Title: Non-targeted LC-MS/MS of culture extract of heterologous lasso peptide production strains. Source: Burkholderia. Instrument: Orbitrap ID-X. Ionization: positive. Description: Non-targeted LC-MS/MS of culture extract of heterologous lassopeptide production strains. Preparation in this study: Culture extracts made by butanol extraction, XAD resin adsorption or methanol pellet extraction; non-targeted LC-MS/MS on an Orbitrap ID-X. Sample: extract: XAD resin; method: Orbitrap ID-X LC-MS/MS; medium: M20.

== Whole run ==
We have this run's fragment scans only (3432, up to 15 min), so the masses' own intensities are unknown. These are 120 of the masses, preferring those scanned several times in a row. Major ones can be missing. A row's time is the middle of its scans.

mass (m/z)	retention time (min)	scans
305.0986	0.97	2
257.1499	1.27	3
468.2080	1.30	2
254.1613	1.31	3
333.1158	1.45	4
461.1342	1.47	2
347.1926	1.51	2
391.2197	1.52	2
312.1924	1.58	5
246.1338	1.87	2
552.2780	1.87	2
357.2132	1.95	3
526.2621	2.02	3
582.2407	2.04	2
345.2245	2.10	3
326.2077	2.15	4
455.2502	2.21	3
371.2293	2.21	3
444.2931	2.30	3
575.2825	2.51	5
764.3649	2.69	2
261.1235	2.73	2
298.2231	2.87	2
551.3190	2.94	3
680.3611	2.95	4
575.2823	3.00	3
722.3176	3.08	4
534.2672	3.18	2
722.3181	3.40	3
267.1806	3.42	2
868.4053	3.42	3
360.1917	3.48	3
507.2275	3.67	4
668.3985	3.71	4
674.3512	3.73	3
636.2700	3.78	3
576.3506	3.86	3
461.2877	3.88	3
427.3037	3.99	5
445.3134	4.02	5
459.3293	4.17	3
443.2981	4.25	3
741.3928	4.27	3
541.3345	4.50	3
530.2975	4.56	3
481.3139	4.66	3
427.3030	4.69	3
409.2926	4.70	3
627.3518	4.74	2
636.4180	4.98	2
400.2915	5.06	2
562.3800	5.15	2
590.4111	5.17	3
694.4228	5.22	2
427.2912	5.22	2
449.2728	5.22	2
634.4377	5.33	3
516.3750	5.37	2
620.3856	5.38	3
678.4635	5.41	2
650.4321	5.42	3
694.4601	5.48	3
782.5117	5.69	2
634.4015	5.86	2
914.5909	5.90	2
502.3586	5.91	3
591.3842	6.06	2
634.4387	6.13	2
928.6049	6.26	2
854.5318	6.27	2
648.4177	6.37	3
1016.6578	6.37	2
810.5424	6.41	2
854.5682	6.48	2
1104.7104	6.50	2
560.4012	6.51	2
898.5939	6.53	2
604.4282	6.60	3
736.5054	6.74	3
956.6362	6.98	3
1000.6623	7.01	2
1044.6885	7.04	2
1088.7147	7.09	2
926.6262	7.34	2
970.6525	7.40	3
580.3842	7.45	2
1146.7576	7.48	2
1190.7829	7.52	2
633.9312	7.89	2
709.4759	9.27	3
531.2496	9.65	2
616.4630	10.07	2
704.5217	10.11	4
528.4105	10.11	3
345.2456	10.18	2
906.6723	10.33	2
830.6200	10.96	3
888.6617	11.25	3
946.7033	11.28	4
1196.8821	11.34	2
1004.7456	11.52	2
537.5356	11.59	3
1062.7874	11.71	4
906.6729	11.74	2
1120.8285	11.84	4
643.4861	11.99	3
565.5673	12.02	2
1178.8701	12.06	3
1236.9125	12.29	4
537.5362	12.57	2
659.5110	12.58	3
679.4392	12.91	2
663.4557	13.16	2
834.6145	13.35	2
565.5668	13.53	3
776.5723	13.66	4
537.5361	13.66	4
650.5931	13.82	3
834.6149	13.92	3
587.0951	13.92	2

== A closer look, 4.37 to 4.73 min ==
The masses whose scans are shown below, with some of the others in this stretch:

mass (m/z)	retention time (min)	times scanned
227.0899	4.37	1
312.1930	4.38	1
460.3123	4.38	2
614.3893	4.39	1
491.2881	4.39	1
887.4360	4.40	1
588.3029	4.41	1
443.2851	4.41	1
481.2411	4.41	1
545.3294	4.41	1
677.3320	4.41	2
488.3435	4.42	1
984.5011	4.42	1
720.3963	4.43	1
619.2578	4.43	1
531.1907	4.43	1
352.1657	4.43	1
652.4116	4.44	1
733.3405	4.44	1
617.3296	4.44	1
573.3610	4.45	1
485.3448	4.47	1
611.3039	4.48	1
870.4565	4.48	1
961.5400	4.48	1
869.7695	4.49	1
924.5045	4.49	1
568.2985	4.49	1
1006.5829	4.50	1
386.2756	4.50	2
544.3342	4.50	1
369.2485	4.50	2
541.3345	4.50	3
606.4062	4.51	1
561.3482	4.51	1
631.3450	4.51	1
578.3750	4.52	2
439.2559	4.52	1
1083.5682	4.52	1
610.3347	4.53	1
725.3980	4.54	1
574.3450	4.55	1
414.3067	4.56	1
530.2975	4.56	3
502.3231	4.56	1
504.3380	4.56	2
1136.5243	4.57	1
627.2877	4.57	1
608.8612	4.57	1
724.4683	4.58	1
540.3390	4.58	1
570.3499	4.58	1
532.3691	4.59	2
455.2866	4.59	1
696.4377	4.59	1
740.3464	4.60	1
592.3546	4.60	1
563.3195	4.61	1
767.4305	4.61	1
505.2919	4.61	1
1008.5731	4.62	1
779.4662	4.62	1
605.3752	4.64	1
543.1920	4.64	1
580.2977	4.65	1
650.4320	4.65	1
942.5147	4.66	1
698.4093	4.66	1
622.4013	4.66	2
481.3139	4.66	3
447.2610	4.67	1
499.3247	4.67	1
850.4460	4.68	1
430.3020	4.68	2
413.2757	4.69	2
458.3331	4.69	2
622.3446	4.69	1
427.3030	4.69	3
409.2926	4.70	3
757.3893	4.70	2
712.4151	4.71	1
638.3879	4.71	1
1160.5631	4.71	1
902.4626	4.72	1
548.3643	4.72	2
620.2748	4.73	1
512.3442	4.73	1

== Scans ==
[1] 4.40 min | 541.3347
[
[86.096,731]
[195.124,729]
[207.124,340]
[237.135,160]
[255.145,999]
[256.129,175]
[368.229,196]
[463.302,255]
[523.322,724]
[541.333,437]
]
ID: Likely formula C25H44N6O7 ([M+H]+, ion C25H45N6O7+). A better scan would help confirm this. (p = 0.75).
Peak assignments:
86.096 C5H12N+
195.124 C9H15N4O+
207.124 C10H15N4O+
237.135 C11H17N4O2+
255.145 C11H19N4O3+
256.129 C11H18N3O4+
368.229 C17H30N5O4+ (C8H15NO3 lost)
463.302 C23H39N6O4+ (C2H6O3 lost)
523.322 C25H43N6O6+ (H2O lost)
541.333 C25H45N6O7+ (precursor)

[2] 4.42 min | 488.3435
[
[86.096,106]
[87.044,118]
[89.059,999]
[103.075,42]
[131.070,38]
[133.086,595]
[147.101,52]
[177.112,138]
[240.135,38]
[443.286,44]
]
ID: Likely formula C22H46O10 ([M+NH4]+, ion C22H50NO10+). (p = 0.94). Likely class: Organooxygen compounds.
Chance of each structure for C22H46O10 [M+NH4]+:
CCCOCCOCCOCCOCCOCCOCCOCCOCCOCCOC: 28%
COCCOCCOCCOCCOCCOCCOCCOCCOCCOC(C)C: 11%
none of these: 61%
Peak assignments:
87.044 C4H7O2+
89.059 C4H9O2+
103.075 C5H11O2+
147.101 C7H15O3+
177.112 C8H17O4+
443.286 C20H43O10+ (C2H7N lost)

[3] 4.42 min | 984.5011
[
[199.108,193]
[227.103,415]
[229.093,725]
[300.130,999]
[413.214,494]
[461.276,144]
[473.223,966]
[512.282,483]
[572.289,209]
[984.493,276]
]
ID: Unassigned.

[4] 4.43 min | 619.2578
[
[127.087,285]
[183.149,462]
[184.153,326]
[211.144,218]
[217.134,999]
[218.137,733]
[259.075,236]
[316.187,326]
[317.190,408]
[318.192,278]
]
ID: By mass alone: 127.087 C6H11N2O+.

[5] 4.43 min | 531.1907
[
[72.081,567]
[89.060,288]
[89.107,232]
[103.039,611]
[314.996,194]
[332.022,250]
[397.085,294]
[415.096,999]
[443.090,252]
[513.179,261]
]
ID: Mass differences fit H2O to 513.179. By mass alone: 103.039 C4H7O3+, 89.107 C4H13N2+, 89.060 C4H9O2+, 72.081 C4H10N+. Often a marker: 89.060 (polyethylene glycol unit); isomers are possible. Tentative formulas, best first: C25H31N4O7S+, score 0.12.

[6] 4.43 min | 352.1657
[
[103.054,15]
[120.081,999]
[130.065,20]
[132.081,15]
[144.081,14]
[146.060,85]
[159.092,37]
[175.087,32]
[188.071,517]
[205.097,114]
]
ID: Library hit: H-phe-trp-oh; C20H21N3O3; [M+H]+; NC(Cc1ccccc1)C(=O)NC(Cc1c[nH]c2ccccc12)C(=O)O. (Carboxylic acids and derivatives).
Peak assignments:
103.054 C8H7+
120.081 C8H10N+ phenylalanine immonium
130.065 C9H8N+ indolylmethyl (quinolinium)
146.060 C9H8NO+
159.092 C10H11N2+ tryptophan immonium
175.087 C10H11N2O+ (C10H11NO2 lost)
188.071 C11H10NO2+ from *C(Cc1c[nH]c2ccccc12)C(=O)O
205.097 C11H13N2O2+ from *NC(Cc1c[nH]c2ccccc12)C(=O)O

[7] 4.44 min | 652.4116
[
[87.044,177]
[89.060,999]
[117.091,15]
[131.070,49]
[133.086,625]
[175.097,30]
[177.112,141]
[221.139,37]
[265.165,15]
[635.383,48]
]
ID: Tentative: HO-PEG14-OH (C28H58O15, [M+NH4]+), OCCOCCOCCOCCOCCOCCOCCOCCOCCOCCOCCOCCOCCOCCO, or a close isomer.
Peak assignments:
87.044 C4H7O2+
89.060 C4H9O2+
117.091 C6H13O2+
131.070 C6H11O3+
175.097 C8H15O4+
177.112 C8H17O4+
221.139 C10H21O5+

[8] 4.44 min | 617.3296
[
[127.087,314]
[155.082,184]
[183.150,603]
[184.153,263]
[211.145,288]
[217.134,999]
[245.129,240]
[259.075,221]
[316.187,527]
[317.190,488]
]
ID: Likely formula C30H44N6O8 ([M+H]+, ion C30H45N6O8+). (p = 0.93). Likely class: Polypeptides.
Peak assignments:
127.087 C6H11N2O+
155.082 C7H11N2O2+
183.150 C10H19N2O+
211.145 C11H19N2O2+
217.134 C13H17N2O+
245.129 C14H17N2O2+
259.075 C18H11O2+
316.187 C14H26N3O5+
317.190 C23H25O+

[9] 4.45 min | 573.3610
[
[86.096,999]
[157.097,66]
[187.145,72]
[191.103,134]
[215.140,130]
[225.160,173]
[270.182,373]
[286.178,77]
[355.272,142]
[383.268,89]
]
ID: Likely formula C26H48N6O8 ([M+H]+, ion C26H49N6O8+). (p = 1.00).
Peak assignments:
86.096 C5H12N+
157.097 C7H13N2O2+
187.145 C9H19N2O2+
215.140 C10H19N2O3+
225.160 C12H21N2O2+
383.268 C24H35N2O2+

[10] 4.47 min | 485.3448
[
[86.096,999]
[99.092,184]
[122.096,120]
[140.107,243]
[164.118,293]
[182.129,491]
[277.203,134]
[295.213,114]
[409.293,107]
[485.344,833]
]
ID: Likely formula C23H44N6O5 ([M+H]+, ion C23H45N6O5+). (p = 0.86). Likely class: Carboxylic acids and derivatives.
Peak assignments:
86.096 C5H12N+
99.092 C5H11N2+
122.096 C8H12N+
140.107 C8H14NO+
164.118 C9H14N3+
182.129 C9H16N3O+
277.203 C15H25N4O+
295.213 C15H27N4O2+ (C8H18N2O3 lost)
409.293 C20H37N6O3+ (C3H8O2 lost)
485.344 C23H45N6O5+ (precursor)

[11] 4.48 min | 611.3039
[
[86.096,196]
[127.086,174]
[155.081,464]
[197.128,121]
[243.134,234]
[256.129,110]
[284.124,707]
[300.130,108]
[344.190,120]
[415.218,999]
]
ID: Likely formula C27H42N6O10 ([M+H]+, ion C27H43N6O10+). (p = 0.72).
Peak assignments:
86.096 C5H12N+
127.086 C6H11N2O+
155.081 C7H11N2O2+
197.128 C10H17N2O2+
243.134 C11H19N2O4+
256.129 C11H18N3O4+
284.124 C12H18N3O5+
300.130 C11H18N5O5+
415.218 C18H31N4O7+ (C9H12N2O3 lost)

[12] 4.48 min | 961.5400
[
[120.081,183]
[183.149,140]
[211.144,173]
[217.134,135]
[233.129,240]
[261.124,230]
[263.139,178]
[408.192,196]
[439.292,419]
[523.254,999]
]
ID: Best ion formula, uncertain: C50H73N8O11+. (p = 0.69).
Peak assignments:
120.081 C8H10N+
183.149 C10H19N2O+
211.144 C11H19N2O2+
217.134 C13H17N2O+
233.129 C13H17N2O2+
261.124 C14H17N2O3+
263.139 C14H19N2O3+

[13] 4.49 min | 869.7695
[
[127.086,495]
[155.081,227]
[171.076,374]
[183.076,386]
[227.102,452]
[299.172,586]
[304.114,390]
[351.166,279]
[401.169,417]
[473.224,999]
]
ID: By mass alone: 171.076 C7H11N2O3+.

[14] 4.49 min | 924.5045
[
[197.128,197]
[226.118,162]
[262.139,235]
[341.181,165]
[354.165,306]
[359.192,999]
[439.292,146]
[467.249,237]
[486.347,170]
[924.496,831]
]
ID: Unknown.

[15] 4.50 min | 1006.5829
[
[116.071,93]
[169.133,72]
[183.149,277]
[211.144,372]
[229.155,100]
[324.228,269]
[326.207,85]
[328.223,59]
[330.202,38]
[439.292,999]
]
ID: By mass alone: 169.133 C9H17N2O+, 116.071 C5H10NO2+.

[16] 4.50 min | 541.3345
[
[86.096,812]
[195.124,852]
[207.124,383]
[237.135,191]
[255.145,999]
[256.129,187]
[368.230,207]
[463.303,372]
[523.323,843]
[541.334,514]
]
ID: Mass differences fit H2O to 523.323. By mass alone: 86.096 C5H12N+. Often a marker: 86.096 (leucine or isoleucine immonium); isomers are possible.

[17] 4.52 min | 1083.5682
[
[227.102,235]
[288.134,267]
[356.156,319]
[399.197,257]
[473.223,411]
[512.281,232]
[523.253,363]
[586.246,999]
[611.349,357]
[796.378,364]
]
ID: Not annotated.

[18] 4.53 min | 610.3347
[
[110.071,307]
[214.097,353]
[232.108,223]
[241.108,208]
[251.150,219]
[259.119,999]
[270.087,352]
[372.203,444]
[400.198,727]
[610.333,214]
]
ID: Likely formula C31H43N7O6 ([M+H]+, ion C31H44N7O6+). (p = 0.86).
Peak assignments:
110.071 C5H8N3+
214.097 C12H12N3O+
232.108 C12H14N3O2+
241.108 C13H13N4O+
251.150 C12H19N4O2+
259.119 C13H15N4O2+
270.087 C14H12N3O3+
372.203 C19H26N5O3+
400.198 C20H26N5O4+
610.333 C31H44N7O6+ (precursor)

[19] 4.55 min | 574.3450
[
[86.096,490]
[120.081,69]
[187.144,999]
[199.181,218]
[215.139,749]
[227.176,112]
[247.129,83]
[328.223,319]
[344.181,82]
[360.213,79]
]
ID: Likely formula C26H47N5O9 ([M+H]+, ion C26H48N5O9+). (p = 0.73).
Peak assignments:
86.096 C5H12N+
120.081 C8H10N+
187.144 C9H19N2O2+
199.181 C11H23N2O+
215.139 C10H19N2O3+
227.176 C12H23N2O2+
247.129 C10H19N2O5+
328.223 C16H30N3O4+
344.181 C15H26N3O6+
360.213 C16H30N3O6+

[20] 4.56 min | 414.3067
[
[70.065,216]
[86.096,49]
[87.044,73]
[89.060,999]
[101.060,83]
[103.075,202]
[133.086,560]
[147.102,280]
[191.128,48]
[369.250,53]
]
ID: By mass alone: 147.102 C7H15O3+, 103.075 C5H11O2+, 101.060 C5H9O2+, 89.060 C4H9O2+, 87.044 C4H7O2+, 70.065 C4H8N+. Often a marker: 89.060 (polyethylene glycol unit), 70.065 (proline immonium); isomers are possible.

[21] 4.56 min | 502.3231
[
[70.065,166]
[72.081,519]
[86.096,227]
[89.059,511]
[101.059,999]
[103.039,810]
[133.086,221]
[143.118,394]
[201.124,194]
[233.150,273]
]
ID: Composition C22H48NO11+; not identified further. A better scan would help confirm this. (p = 0.94).
Peak assignments:
89.059 C4H9O2+
101.059 C5H9O2+
103.039 C4H7O3+

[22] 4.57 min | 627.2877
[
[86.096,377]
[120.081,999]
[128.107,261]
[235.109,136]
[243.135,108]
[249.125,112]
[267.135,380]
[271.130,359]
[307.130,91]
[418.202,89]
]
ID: By mass alone: 128.107 C7H14NO+, 120.081 C8H10N+, 86.096 C5H12N+. Often a marker: 120.081 (phenylalanine immonium), 86.096 (leucine or isoleucine immonium); isomers are possible.

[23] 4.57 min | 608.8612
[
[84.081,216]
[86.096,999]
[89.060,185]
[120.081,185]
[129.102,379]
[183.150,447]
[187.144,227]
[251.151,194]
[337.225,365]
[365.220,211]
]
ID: By mass alone: 129.102 C6H13N2O+, 120.081 C8H10N+, 89.060 C4H9O2+, 86.096 C5H12N+, 84.081 C5H10N+. Often a marker: 120.081 (phenylalanine immonium), 89.060 (polyethylene glycol unit), 86.096 (leucine or isoleucine immonium); isomers are possible.

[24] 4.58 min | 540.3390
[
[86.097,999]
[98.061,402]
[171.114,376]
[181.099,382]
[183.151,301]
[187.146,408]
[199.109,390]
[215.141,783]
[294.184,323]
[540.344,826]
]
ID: By mass alone: 98.061 C5H8NO+, 86.097 C5H12N+. Often a marker: 86.097 (leucine or isoleucine immonium); isomers are possible.

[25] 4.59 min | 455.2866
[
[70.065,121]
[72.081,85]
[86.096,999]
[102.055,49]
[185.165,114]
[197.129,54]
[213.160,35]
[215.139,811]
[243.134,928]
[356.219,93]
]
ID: Likely formula C22H38N4O6 ([M+H]+, ion C22H39N4O6+). (p = 0.81). Likely class: Carboxylic acids and derivatives.
Chance of each structure for C22H38N4O6 [M+H]+:
CCC(C)C1NC(=O)C(CCC(=O)O)NC(=O)C(C(C)CC)NC(=O)C(C(C)C)NC1=O (in silico): 5%
CCC(C)C1NC(=O)C(CCC(=O)O)NC(=O)C(C(C)C)NC(=O)C(C(C)CC)NC1=O (in silico): 3%
CCC(C)C1NC(=O)C(CCC(=O)O)NC(=O)C(CC(C)C)NC(=O)C(C(C)C)NC1=O (in silico): 3%
none of these: 89%
Peak assignments:
70.065 C4H8N+
72.081 C4H10N+
86.096 C5H12N+
102.055 C4H8NO2+
185.165 C10H21N2O+
197.129 C10H17N2O2+
215.139 C10H19N2O3+
243.134 C11H19N2O4+
356.219 C17H30N3O5+ (C5H9NO lost)

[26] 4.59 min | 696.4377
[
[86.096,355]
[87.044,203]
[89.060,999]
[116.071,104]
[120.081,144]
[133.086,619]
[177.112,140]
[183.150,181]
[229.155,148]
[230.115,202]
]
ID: Best ion formula, uncertain: C30H66NO16+. (p = 0.75).
Peak assignments:
87.044 C4H7O2+
89.060 C4H9O2+
177.112 C8H17O4+

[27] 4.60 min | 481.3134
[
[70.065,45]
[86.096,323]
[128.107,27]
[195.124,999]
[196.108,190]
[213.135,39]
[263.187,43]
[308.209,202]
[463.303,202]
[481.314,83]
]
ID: Likely formula C23H40N6O5 ([M+H]+, ion C23H41N6O5+). Another ion of the same compound would help confirm this. (p = 0.79).
Peak assignments:
70.065 C4H8N+
86.096 C5H12N+
195.124 C9H15N4O+
196.108 C9H14N3O2+
263.187 C14H23N4O+
308.209 C15H26N5O2+ (C8H15NO3 lost)
463.303 C23H39N6O4+ (H2O lost)
481.314 C23H41N6O5+ (precursor)

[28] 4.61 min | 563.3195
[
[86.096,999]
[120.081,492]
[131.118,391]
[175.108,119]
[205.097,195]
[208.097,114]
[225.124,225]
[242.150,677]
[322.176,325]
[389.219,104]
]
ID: Best ion formula, uncertain: C27H43N6O7+. (p = 0.51).
Peak assignments:
86.096 C5H12N+
120.081 C8H10N+
131.118 C6H15N2O+
175.108 C7H15N2O3+
205.097 C11H13N2O2+
208.097 C11H14NO3+
225.124 C11H17N2O3+
242.150 C11H20N3O3+
322.176 C16H24N3O4+
389.219 C20H29N4O4+ (C7H14N2O3 lost)

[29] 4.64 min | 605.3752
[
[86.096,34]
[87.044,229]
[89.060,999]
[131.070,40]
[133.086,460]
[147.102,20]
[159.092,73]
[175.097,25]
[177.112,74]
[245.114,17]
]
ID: Tentatively COCCOCCOCCOCCOCCOCCOCCOCCOCCOCCOCCOCCOCCO (C27H56O14, [M+H]+). (p = 0.57). Likely class: Organooxygen compounds.
Chance of each structure for C27H56O14 [M+H]+:
COCCOCCOCCOCCOCCOCCOCCOCCOCCOCCOCCOCCOCCO: 57%
none of these: 43%
Peak assignments:
87.044 C4H7O2+
89.060 C4H9O2+
177.112 C8H17O4+

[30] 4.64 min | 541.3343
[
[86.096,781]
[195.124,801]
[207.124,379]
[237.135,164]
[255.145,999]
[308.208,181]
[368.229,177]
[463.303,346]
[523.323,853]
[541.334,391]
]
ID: Mass differences fit H2O to 523.323. By mass alone: 86.096 C5H12N+. Often a marker: 86.096 (leucine or isoleucine immonium); isomers are possible.

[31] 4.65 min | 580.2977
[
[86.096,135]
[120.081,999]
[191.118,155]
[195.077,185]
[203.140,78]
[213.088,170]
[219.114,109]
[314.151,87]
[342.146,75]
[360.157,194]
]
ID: Best ion formula, uncertain: C27H42N5O9+. (p = 0.60).
Peak assignments:
86.096 C5H12N+
120.081 C8H10N+
191.118 C11H15N2O+
195.077 C9H11N2O3+
203.140 C9H19N2O3+
213.088 C9H13N2O4+
219.114 C12H15N2O2+

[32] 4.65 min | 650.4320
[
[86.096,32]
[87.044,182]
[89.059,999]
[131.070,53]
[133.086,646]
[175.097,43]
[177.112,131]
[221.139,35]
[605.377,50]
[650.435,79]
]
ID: Likely formula C29H60O14 ([M+NH4]+, ion C29H64NO14+). (p = 0.91). Likely class: Organooxygen compounds.
Peak assignments:
87.044 C4H7O2+
89.059 C4H9O2+
131.070 C6H11O3+
175.097 C8H15O4+
177.112 C8H17O4+
650.435 C29H64NO14+ (precursor)

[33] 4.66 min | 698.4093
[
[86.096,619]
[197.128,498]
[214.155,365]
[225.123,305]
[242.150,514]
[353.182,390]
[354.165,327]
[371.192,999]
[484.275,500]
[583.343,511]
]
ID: Likely formula C32H55N7O10 ([M+H]+, ion C32H56N7O10+). (p = 0.91).
Peak assignments:
86.096 C5H12N+
197.128 C10H17N2O2+
214.155 C10H20N3O2+
225.123 C11H17N2O3+
242.150 C11H20N3O3+
354.165 C16H24N3O6+
484.275 C22H38N5O7+
583.343 C27H47N6O8+ (C5H9NO2 lost)

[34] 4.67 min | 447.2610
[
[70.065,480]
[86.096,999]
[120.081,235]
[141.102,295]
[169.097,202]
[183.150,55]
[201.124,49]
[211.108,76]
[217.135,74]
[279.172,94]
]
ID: Likely formula C23H34N4O5 ([M+H]+, ion C23H35N4O5+). (p = 0.95). Likely class: Polypeptides.
Peak assignments:
70.065 C4H8N+
86.096 C5H12N+
120.081 C8H10N+
141.102 C7H13N2O+
169.097 C8H13N2O2+
183.150 C10H19N2O+
201.124 C9H17N2O3+
211.108 C10H15N2O3+
279.172 C15H23N2O3+ (C8H12N2O2 lost)

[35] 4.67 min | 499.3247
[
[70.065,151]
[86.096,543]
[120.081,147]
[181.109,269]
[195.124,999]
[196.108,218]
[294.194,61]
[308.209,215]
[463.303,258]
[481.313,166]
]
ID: Mass differences fit H2O to 481.313, 2 H2O to 463.303. By mass alone: 120.081 C8H10N+, 86.096 C5H12N+, 70.065 C4H8N+. Often a marker: 86.096 (leucine or isoleucine immonium), 70.065 (proline immonium); isomers are possible.

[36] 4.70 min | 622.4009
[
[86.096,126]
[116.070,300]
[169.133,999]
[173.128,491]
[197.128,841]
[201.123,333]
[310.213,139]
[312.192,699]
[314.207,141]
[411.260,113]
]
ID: Appears at about the same time as scan 29, and together they fit one molecule, C27H56O14, as [M+H]+ there and [M+NH4]+ here. That would make the ion C27H60NO14+.

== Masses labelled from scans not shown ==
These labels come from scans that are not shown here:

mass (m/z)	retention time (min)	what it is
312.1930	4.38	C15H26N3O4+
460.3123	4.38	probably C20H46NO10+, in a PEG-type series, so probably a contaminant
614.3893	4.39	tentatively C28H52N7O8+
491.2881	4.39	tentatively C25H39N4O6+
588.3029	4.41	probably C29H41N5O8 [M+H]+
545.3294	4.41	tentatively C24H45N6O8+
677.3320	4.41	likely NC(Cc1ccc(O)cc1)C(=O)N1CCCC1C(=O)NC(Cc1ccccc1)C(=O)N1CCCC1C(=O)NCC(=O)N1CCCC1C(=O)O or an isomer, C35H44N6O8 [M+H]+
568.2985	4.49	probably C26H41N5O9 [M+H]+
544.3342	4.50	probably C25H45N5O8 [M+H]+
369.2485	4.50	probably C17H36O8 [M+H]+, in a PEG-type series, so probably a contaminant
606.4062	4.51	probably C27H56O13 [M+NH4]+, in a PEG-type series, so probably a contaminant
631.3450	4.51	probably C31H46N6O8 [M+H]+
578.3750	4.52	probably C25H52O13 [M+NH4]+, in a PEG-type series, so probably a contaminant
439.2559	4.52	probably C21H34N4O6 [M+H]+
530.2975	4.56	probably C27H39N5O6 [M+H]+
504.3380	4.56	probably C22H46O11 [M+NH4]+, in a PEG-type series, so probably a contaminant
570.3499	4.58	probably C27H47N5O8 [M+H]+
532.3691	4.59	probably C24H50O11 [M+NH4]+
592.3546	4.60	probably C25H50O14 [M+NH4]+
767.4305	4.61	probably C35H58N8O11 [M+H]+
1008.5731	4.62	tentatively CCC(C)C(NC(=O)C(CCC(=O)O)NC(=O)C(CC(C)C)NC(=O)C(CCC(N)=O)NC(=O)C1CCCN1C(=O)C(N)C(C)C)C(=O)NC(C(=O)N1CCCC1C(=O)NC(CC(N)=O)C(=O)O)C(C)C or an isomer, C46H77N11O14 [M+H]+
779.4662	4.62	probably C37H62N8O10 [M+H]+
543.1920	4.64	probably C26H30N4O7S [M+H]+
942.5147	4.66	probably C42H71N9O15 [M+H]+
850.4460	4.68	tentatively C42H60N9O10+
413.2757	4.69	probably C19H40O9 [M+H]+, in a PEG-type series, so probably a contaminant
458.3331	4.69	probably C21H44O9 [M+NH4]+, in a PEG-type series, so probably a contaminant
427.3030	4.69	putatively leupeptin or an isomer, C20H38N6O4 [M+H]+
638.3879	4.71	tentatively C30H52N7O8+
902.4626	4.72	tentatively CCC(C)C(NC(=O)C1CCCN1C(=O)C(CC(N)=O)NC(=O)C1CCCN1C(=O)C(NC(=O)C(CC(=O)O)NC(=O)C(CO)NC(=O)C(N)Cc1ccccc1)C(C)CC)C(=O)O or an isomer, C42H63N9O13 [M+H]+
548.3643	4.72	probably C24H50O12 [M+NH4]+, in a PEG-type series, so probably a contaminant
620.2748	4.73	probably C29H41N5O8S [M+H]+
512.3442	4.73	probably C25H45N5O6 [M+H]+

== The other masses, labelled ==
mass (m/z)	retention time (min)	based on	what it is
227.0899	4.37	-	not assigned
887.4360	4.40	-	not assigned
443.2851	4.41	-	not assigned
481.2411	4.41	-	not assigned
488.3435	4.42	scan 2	probably C22H46O10 [M+NH4]+
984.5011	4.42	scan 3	not assigned
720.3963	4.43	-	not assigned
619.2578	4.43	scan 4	not assigned
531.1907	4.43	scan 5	not assigned
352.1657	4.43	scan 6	putatively H-phe-trp-oh, C20H21N3O3 [M+H]+
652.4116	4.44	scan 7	tentatively HO-PEG14-OH or an isomer, C28H58O15 [M+NH4]+, usually a lab contaminant
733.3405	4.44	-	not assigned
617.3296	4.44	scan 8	probably C30H44N6O8 [M+H]+
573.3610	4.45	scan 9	probably C26H48N6O8 [M+H]+
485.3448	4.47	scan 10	probably C23H44N6O5 [M+H]+
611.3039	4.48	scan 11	probably C27H42N6O10 [M+H]+
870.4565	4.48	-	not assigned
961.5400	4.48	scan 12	tentatively C50H73N8O11+
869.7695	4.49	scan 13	not assigned
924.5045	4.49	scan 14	not assigned
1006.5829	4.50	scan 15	not assigned
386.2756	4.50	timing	probably [M+NH4]+ of the molecule that gives 369.2485 (C17H36O8), in a PEG-type series, so probably a contaminant
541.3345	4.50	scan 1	probably C25H44N6O7 [M+H]+
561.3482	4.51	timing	probably [M+H]+ of the molecule that gives 578.3750 (C25H52O13), in a PEG-type series, so probably a contaminant
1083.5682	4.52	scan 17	not assigned
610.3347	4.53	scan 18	probably C31H43N7O6 [M+H]+
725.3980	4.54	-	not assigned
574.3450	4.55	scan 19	probably C26H47N5O9 [M+H]+
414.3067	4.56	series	likely a PEG-type polymer or detergent, in a series 44.026 Da apart in neutral mass
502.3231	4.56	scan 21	probably C22H48NO11+
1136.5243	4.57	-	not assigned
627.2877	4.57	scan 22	not assigned
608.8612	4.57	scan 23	not assigned
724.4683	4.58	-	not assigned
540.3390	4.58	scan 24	not assigned
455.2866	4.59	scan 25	probably C22H38N4O6 [M+H]+
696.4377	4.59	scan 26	tentatively C30H66NO16+
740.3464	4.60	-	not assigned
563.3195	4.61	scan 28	tentatively C27H43N6O7+
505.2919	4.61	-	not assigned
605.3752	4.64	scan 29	tentatively COCCOCCOCCOCCOCCOCCOCCOCCOCCOCCOCCOCCOCCO, C27H56O14 [M+H]+, usually a lab contaminant
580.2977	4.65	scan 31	tentatively C27H42N5O9+
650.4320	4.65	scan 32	probably C29H60O14 [M+NH4]+, in a PEG-type series, so probably a contaminant
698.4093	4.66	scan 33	probably C32H55N7O10 [M+H]+
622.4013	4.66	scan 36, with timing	probably [M+NH4]+ of the molecule that gives 605.3752 (tentatively COCCOCCOCCOCCOCCOCCOCCOCCOCCOCCOCCOCCOCCO), usually a lab contaminant
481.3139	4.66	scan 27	probably C23H40N6O5 [M+H]+
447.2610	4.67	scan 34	probably C23H34N4O5 [M+H]+
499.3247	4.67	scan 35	not assigned
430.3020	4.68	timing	probably [M+NH4]+ of the molecule that gives 413.2757 (C19H40O9), in a PEG-type series, so probably a contaminant
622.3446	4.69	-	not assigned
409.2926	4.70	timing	probably [M+H-H2O]+ of the molecule that gives 427.3030 (putatively leupeptin or an isomer)
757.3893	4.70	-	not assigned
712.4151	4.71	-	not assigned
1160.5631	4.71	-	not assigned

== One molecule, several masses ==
- At 4.50 min, 2 masses probably come from one molecule, C17H36O8, in a PEG-type series, so probably a contaminant: 369.2485 [M+H]+ and 386.2756 [M+NH4]+.
- At 4.52 min, 2 masses probably come from one molecule, C25H52O13, in a PEG-type series, so probably a contaminant: 578.3750 [M+NH4]+ and 561.3482 [M+H]+.
- At 4.64 min, 2 masses probably come from one molecule, tentatively COCCOCCOCCOCCOCCOCCOCCOCCOCCOCCOCCOCCOCCO (C27H56O14), usually a lab contaminant: 605.3752 [M+H]+ and 622.4013 [M+NH4]+.
- At 4.69 min, 2 masses probably come from one molecule, C19H40O9, in a PEG-type series, so probably a contaminant: 413.2757 [M+H]+ and 430.3020 [M+NH4]+.
- At 4.69 min, 2 masses probably come from one molecule, putatively leupeptin or an isomer (C20H38N6O4): 427.3030 [M+H]+ and 409.2926 [M+H-H2O]+.